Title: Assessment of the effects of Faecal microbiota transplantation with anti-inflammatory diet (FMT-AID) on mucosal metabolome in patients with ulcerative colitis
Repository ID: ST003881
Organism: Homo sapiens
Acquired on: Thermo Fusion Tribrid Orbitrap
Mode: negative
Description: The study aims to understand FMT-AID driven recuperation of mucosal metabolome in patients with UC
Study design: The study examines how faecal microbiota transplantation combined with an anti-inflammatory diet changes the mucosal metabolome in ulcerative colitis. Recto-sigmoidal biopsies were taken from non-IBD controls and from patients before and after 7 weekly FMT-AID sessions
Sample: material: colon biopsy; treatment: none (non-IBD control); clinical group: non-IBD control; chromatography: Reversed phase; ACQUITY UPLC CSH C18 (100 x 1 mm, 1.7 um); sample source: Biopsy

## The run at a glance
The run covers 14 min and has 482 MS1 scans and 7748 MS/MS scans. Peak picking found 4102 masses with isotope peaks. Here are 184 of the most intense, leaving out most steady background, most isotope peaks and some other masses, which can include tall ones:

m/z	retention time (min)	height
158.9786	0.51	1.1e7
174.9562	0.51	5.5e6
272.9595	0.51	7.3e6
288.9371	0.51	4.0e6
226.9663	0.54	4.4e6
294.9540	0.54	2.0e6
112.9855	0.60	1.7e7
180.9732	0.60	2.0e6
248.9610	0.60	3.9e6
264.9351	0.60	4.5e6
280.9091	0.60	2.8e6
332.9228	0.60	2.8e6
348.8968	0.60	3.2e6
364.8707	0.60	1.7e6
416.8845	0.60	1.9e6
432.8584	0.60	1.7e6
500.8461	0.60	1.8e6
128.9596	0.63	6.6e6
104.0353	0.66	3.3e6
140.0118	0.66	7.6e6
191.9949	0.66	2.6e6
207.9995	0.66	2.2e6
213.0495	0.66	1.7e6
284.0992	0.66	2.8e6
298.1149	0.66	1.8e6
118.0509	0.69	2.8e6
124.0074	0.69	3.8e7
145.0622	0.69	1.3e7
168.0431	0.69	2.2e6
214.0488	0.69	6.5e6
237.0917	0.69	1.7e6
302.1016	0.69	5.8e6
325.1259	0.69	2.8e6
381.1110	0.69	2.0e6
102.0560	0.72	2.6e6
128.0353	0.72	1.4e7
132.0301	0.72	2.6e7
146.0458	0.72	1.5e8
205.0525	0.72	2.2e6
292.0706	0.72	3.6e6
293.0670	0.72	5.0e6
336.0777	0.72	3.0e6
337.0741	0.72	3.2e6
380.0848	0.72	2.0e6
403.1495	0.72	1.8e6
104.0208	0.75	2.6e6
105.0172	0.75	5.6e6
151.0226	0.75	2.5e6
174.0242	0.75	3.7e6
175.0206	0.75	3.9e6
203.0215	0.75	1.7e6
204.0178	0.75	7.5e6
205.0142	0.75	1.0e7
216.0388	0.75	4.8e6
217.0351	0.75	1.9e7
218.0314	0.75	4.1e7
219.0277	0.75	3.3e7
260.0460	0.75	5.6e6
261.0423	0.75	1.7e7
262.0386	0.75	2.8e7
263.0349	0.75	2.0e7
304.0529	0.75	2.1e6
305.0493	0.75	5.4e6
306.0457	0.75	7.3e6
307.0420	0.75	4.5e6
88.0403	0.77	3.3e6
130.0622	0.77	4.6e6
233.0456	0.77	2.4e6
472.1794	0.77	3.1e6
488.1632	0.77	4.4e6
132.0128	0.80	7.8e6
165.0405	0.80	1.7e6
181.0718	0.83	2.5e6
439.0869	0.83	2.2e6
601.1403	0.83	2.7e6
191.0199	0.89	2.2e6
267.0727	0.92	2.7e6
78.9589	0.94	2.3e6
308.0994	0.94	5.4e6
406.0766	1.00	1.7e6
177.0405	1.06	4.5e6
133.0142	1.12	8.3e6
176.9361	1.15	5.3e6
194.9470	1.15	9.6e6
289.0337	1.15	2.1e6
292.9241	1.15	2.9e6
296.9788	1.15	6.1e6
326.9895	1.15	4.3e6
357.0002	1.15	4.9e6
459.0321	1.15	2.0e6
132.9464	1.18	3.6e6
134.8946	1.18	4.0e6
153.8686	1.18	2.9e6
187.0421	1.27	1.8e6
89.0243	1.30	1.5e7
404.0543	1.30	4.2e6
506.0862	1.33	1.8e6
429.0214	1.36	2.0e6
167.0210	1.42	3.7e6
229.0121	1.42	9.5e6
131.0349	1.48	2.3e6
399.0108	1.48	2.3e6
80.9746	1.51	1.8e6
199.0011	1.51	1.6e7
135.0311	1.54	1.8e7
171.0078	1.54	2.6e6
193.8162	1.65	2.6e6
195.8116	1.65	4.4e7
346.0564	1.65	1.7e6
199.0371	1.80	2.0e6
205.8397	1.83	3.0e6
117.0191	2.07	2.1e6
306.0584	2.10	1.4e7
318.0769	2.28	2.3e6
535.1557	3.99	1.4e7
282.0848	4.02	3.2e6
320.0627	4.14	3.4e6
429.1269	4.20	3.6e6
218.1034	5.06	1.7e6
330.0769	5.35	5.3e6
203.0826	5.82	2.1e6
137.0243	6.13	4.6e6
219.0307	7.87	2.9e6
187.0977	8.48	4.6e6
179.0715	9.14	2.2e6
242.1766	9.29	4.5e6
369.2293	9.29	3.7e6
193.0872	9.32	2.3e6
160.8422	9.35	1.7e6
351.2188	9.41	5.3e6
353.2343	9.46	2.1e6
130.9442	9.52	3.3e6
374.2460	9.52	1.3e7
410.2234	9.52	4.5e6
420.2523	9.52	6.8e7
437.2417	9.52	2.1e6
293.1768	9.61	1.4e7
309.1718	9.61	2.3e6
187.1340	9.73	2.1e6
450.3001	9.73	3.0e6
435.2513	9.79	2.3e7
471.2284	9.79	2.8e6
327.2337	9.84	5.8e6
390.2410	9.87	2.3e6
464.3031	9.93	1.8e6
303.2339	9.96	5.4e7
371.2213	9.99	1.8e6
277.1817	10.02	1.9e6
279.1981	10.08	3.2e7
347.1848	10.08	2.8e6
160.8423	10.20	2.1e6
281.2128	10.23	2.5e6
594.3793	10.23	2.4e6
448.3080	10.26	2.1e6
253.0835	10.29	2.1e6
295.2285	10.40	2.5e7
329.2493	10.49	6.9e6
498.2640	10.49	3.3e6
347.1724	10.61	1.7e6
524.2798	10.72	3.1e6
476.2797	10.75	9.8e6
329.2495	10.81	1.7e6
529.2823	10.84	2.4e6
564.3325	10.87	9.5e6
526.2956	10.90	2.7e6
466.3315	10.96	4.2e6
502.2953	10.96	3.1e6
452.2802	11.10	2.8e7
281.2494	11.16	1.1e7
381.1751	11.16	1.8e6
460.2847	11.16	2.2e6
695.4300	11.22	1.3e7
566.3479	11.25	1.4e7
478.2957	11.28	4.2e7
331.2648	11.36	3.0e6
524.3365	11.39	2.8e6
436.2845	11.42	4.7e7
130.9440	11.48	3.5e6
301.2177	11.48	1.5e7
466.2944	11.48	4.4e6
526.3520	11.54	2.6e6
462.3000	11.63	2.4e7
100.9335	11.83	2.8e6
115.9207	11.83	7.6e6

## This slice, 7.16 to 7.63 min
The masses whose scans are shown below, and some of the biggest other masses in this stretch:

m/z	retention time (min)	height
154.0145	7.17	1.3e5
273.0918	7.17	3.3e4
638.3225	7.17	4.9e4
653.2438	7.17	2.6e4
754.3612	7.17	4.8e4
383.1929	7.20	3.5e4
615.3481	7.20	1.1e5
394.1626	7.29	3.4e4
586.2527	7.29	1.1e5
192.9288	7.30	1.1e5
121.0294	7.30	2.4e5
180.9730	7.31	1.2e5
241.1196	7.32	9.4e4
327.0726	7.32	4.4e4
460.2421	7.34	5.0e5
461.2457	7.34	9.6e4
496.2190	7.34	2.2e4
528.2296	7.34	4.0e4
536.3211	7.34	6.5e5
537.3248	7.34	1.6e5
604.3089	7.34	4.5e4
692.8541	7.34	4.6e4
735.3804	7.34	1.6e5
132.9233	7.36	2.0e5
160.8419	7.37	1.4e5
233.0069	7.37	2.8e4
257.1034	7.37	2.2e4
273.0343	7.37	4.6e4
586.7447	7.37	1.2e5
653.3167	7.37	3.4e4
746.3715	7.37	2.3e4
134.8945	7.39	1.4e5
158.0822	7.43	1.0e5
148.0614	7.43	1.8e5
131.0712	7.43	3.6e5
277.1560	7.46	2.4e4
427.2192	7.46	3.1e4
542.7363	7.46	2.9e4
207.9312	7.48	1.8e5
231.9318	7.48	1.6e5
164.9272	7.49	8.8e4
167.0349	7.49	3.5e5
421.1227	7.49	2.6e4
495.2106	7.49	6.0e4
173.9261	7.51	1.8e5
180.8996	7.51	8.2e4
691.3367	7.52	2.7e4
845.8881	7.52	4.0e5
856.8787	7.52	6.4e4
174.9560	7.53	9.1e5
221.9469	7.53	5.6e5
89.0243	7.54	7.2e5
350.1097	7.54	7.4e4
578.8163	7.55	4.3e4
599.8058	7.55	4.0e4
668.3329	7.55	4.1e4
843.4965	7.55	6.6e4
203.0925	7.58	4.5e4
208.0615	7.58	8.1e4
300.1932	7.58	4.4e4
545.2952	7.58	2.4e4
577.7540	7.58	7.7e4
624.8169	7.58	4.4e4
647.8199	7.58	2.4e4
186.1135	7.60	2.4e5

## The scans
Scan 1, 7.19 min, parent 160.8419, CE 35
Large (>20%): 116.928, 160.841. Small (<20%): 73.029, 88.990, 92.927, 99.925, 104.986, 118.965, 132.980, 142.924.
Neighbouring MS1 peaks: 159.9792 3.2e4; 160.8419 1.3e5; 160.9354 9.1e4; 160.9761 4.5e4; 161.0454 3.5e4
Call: Reads as inorganic or metal-containing ion. The spectrum may be mixed.

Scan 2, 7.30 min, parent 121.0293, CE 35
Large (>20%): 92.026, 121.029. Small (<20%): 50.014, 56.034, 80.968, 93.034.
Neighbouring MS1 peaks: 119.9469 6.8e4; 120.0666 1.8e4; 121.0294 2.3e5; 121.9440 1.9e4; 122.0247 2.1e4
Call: Tentatively 4-hydroxybenzaldehyde, O=Cc1ccc(O)cc1 or a related isomer (C7H6O2, [M-H]-).
Chance of each structure for C7H6O2 [M-H]-:
4-hydroxybenzaldehyde, O=Cc1ccc(O)cc1, p=48%
3-Hydroxybenzaldehyde, O=Cc1cccc(O)c1, p=13%
2-Hydroxybenzaldehyde, O=Cc1ccccc1O, p=9%
not listed, p=30%

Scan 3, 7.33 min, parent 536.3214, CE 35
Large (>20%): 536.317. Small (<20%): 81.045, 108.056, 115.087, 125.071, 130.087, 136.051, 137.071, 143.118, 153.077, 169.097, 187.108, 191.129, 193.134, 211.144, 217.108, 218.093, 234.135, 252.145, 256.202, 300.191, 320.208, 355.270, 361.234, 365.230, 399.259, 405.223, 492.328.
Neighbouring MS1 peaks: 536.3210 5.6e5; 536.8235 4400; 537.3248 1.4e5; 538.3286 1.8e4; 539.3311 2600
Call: Likely formula C25H43N7O6 ([M-H]-, ion C25H42N7O6-).

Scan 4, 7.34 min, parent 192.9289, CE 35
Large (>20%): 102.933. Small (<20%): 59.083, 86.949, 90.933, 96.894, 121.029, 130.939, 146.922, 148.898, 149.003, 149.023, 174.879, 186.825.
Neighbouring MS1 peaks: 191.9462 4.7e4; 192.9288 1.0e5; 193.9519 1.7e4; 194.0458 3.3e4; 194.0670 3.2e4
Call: Reads as inorganic or metal-containing ion.

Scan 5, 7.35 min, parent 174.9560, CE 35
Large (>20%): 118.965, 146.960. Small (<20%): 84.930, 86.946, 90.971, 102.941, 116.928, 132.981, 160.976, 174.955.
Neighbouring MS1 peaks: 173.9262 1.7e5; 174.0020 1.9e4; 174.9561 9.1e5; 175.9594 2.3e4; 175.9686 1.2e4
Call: Probably not a sample metabolite as such: calcium adduct ion, CaC3H3O6-.

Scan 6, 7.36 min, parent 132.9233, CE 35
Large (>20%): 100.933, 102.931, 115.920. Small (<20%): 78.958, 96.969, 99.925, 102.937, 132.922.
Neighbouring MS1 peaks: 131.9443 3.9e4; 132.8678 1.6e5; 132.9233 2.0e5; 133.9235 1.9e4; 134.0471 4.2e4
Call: Reads as inorganic or metal-containing ion. The spectrum may be mixed.

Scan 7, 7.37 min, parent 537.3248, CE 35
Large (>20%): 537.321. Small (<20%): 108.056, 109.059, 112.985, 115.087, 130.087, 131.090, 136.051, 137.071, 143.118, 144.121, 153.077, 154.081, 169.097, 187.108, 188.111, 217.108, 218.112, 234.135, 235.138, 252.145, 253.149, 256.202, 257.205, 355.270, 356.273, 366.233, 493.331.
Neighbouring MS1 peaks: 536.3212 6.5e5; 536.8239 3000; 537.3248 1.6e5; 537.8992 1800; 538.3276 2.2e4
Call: Likely formula C25H43N7O6 ([M-H]-, ion C25H42N7O6-). Likely class: Polypeptides. The selected precursor is its M+1 isotope peak.

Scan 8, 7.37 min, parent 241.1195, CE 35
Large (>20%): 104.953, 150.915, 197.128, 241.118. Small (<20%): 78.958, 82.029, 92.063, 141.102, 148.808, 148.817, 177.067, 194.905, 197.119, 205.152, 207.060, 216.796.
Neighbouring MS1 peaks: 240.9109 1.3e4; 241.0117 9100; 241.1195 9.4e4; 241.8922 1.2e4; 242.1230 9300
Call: Peaks explained: 197.128 C10H17N2O2-, 177.067 C9H9N2O2-, 141.102 C7H13N2O-, 82.029 C4H4NO-. Likely formula C11H18N2O4 ([M-H]-, ion C11H17N2O4-). Some main peaks are unassigned, so the spectrum may be mixed.

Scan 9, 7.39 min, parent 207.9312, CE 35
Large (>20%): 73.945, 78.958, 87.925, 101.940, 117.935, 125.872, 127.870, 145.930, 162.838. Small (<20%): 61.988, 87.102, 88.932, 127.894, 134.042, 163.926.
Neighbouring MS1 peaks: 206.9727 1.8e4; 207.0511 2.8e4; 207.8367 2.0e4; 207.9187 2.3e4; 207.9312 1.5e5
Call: Reads as inorganic or metal-containing ion.

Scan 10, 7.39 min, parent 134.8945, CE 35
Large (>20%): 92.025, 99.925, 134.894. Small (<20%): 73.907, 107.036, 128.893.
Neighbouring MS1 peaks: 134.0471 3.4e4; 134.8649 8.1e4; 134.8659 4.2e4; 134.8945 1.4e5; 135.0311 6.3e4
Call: Reads as inorganic or metal-containing ion. This scan alone may not settle the call. The spectrum may be mixed.

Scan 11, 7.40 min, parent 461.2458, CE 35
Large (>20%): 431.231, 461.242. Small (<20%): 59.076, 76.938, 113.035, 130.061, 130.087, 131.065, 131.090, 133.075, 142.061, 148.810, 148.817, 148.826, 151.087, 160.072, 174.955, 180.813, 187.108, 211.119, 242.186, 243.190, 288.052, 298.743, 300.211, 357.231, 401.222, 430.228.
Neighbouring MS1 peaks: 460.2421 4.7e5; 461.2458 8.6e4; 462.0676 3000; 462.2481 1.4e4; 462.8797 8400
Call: The ion is C19H34N5O8-. The selected precursor is its M+1 isotope peak.

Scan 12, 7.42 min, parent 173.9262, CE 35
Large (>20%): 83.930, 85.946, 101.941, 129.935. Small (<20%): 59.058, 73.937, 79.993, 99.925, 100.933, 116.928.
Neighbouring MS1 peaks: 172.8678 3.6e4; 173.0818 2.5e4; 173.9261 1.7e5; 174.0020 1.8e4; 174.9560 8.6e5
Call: Reads as inorganic or metal-containing ion.

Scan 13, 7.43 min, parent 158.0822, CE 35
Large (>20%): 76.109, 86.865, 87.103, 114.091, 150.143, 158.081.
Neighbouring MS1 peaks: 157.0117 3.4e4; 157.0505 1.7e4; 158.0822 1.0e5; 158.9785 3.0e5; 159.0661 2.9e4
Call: Best ion formula, uncertain: C7H12NO3-.

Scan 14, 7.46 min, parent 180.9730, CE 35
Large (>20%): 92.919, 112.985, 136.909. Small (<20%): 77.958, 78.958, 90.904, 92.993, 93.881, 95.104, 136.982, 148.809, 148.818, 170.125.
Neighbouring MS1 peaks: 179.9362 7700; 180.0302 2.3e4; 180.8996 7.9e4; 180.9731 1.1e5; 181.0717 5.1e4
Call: Reads as inorganic or metal-containing ion. The spectrum may be mixed.

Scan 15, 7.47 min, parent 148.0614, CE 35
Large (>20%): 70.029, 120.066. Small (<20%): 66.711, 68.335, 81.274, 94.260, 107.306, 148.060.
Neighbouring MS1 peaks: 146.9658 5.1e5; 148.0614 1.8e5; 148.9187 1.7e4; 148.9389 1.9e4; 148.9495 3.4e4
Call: Best ion formula, uncertain: C5H10NO4-.
Chance of each structure for C5H11NO4 [M-H]-:
N-[1,3-dihydroxy-2-(hydroxymethyl)propan-2-yl]formamide, O=CNC(CO)(CO)CO, p=14%
N-(2,3,4-trihydroxybutyl)formamide, O=CNCC(O)C(O)CO, p=4%
not listed, p=82%

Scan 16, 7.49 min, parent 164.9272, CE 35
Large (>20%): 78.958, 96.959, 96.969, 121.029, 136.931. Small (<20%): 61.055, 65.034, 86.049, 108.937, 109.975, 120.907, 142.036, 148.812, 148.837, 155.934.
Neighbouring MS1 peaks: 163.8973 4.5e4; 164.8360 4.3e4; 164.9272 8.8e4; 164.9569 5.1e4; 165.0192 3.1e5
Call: Reads as inorganic or metal-containing ion. The spectrum may be mixed.

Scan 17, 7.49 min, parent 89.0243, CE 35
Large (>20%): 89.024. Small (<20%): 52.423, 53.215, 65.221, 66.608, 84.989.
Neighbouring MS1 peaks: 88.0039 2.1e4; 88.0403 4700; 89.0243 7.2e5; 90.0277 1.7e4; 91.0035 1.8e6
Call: The ion is C3H5O3-. This scan alone may not settle the call.

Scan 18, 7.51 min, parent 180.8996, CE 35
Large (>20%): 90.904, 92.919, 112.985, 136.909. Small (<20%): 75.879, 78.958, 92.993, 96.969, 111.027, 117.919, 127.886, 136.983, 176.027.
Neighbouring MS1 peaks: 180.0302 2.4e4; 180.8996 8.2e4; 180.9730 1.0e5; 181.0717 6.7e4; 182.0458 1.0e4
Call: Reads as inorganic or metal-containing ion. The spectrum may be mixed.

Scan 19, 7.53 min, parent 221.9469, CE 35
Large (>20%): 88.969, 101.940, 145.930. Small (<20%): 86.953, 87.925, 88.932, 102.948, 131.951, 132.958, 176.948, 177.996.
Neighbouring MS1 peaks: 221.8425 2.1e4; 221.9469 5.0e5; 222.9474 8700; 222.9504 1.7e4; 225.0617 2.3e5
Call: Reads as inorganic or metal-containing ion.

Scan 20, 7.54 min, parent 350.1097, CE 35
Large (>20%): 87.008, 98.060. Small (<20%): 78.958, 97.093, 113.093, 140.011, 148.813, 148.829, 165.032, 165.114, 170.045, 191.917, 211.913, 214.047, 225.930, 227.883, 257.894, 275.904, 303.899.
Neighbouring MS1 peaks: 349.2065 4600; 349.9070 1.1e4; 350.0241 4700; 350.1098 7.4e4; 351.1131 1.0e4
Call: Likely formula C13H21NO10 ([M-H]-, ion C13H20NO10-). This scan alone may not settle the call.
Chance of each structure for C13H21NO10 [M-H]-:
N-Acetyl-9-O-acetylneuraminic acid, CC(=O)NC1C(O)CC(O)(C(=O)O)OC1C(O)C(O)COC(C)=O, p=43%
7-O-Acetyl-N-acetylneuraminic acid, CC(=O)NC1C(O)CC(O)(C(=O)O)OC1C(OC(C)=O)C(O)CO, p=9%
CC(=O)NC(C(O)CC(=O)C(=O)O)C(O)C(O)C(O)COC(C)=O, p=4%
CC(=O)NC1C(O)CC(O)(C(=O)O)OC1C(O)C(CO)OC(C)=O, p=3%
CC(=O)NC1C(OC(C)=O)CC(O)(C(=O)O)OC1C(O)C(O)CO, p=3%
not listed, p=38%

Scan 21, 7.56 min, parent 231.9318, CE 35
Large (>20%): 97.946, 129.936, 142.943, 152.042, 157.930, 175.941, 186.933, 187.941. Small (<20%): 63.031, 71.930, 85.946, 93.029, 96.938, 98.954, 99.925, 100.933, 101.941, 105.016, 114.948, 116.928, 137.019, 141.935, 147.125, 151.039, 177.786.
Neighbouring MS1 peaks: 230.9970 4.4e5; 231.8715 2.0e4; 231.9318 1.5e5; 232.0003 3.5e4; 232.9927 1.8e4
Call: Reads as inorganic or metal-containing ion.

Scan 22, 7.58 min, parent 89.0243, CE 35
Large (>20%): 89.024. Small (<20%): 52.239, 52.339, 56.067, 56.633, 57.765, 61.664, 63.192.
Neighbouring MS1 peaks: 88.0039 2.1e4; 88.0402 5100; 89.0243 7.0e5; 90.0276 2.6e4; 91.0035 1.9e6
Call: Best ion formula, uncertain: C3H5O3-. This scan alone may not settle the call.

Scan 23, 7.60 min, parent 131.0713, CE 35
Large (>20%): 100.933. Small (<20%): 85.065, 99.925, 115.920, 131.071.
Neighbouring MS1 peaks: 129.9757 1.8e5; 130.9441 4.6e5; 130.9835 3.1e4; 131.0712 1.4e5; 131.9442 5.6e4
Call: Reads as inorganic or metal-containing ion. The spectrum may be mixed.

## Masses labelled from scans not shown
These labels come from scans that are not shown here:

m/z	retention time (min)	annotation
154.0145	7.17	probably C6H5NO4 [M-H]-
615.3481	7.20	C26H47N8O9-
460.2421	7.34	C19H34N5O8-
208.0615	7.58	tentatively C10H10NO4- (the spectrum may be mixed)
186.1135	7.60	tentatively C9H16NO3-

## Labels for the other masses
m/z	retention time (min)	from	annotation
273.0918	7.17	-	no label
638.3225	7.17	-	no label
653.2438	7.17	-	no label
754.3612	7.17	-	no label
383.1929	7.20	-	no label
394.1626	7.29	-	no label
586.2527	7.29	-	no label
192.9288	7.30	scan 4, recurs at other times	probably an inorganic or metal-containing ion (perhaps background, or a peak's tail)
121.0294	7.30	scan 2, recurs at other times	tentatively 4-hydroxybenzaldehyde or an isomer, C7H6O2 [M-H]- (perhaps background, or a peak's tail)
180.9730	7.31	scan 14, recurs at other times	probably an inorganic or metal-containing ion (perhaps background, or a peak's tail)
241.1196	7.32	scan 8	probably C11H18N2O4 [M-H]- (the spectrum may be mixed)
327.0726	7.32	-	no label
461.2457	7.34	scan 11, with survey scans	probably an isotope peak of 460.2421
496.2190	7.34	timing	probably [M+Cl]- of the molecule that gives 460.2421 (C19H35N5O8)
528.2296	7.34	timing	probably [M-H+HCOONa]- of the molecule that gives 460.2421 (C19H35N5O8)
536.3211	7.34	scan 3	probably C25H43N7O6 [M-H]-
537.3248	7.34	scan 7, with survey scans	probably an isotope peak of 536.3211
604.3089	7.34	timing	probably [M-H+HCOONa]- of the molecule that gives 536.3211 (C25H43N7O6)
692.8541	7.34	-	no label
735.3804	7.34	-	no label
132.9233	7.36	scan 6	probably an inorganic or metal-containing ion
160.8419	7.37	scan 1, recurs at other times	probably an inorganic or metal-containing ion (perhaps background, or a peak's tail)
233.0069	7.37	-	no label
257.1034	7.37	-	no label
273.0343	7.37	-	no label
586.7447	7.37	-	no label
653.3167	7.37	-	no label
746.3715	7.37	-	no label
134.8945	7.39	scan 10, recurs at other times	probably an inorganic or metal-containing ion (perhaps background, or a peak's tail)
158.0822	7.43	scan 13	tentatively C7H12NO3-
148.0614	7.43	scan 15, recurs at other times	tentatively C5H10NO4- (perhaps background, or a peak's tail)
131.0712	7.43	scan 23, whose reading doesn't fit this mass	no label
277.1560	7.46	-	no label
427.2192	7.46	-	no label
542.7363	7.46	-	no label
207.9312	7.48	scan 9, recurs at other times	probably an inorganic or metal-containing ion (perhaps background, or a peak's tail)
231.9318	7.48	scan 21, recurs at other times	probably an inorganic or metal-containing ion (perhaps background, or a peak's tail)
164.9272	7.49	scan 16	probably an inorganic or metal-containing ion
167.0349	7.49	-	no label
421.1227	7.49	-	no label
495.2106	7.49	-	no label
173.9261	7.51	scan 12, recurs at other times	probably an inorganic or metal-containing ion (perhaps background, or a peak's tail)
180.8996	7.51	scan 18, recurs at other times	probably an inorganic or metal-containing ion (perhaps background, or a peak's tail)
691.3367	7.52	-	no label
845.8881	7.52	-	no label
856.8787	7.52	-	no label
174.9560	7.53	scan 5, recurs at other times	probably a calcium adduct ion (perhaps background, or a peak's tail)
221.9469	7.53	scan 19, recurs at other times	probably an inorganic or metal-containing ion (perhaps background, or a peak's tail)
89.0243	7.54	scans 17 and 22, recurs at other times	probably C3H5O3- (perhaps background, or a peak's tail)
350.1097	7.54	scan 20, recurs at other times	probably C13H21NO10 [M-H]- (perhaps background, or a peak's tail)
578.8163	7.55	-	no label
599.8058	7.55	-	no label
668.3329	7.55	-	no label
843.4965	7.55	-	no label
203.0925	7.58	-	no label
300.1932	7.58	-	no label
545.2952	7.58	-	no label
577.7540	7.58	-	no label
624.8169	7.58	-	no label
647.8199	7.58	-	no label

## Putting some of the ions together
- At 7.34 min, 2 masses probably come from one molecule, C25H43N7O6: 536.3211 [M-H]- and 604.3089 [M-H+HCOONa]-.
- At 7.34 min, 3 masses probably come from one molecule, C19H35N5O8: 460.2421 [M-H]-, 496.2190 [M+Cl]- and 528.2296 [M-H+HCOONa]-.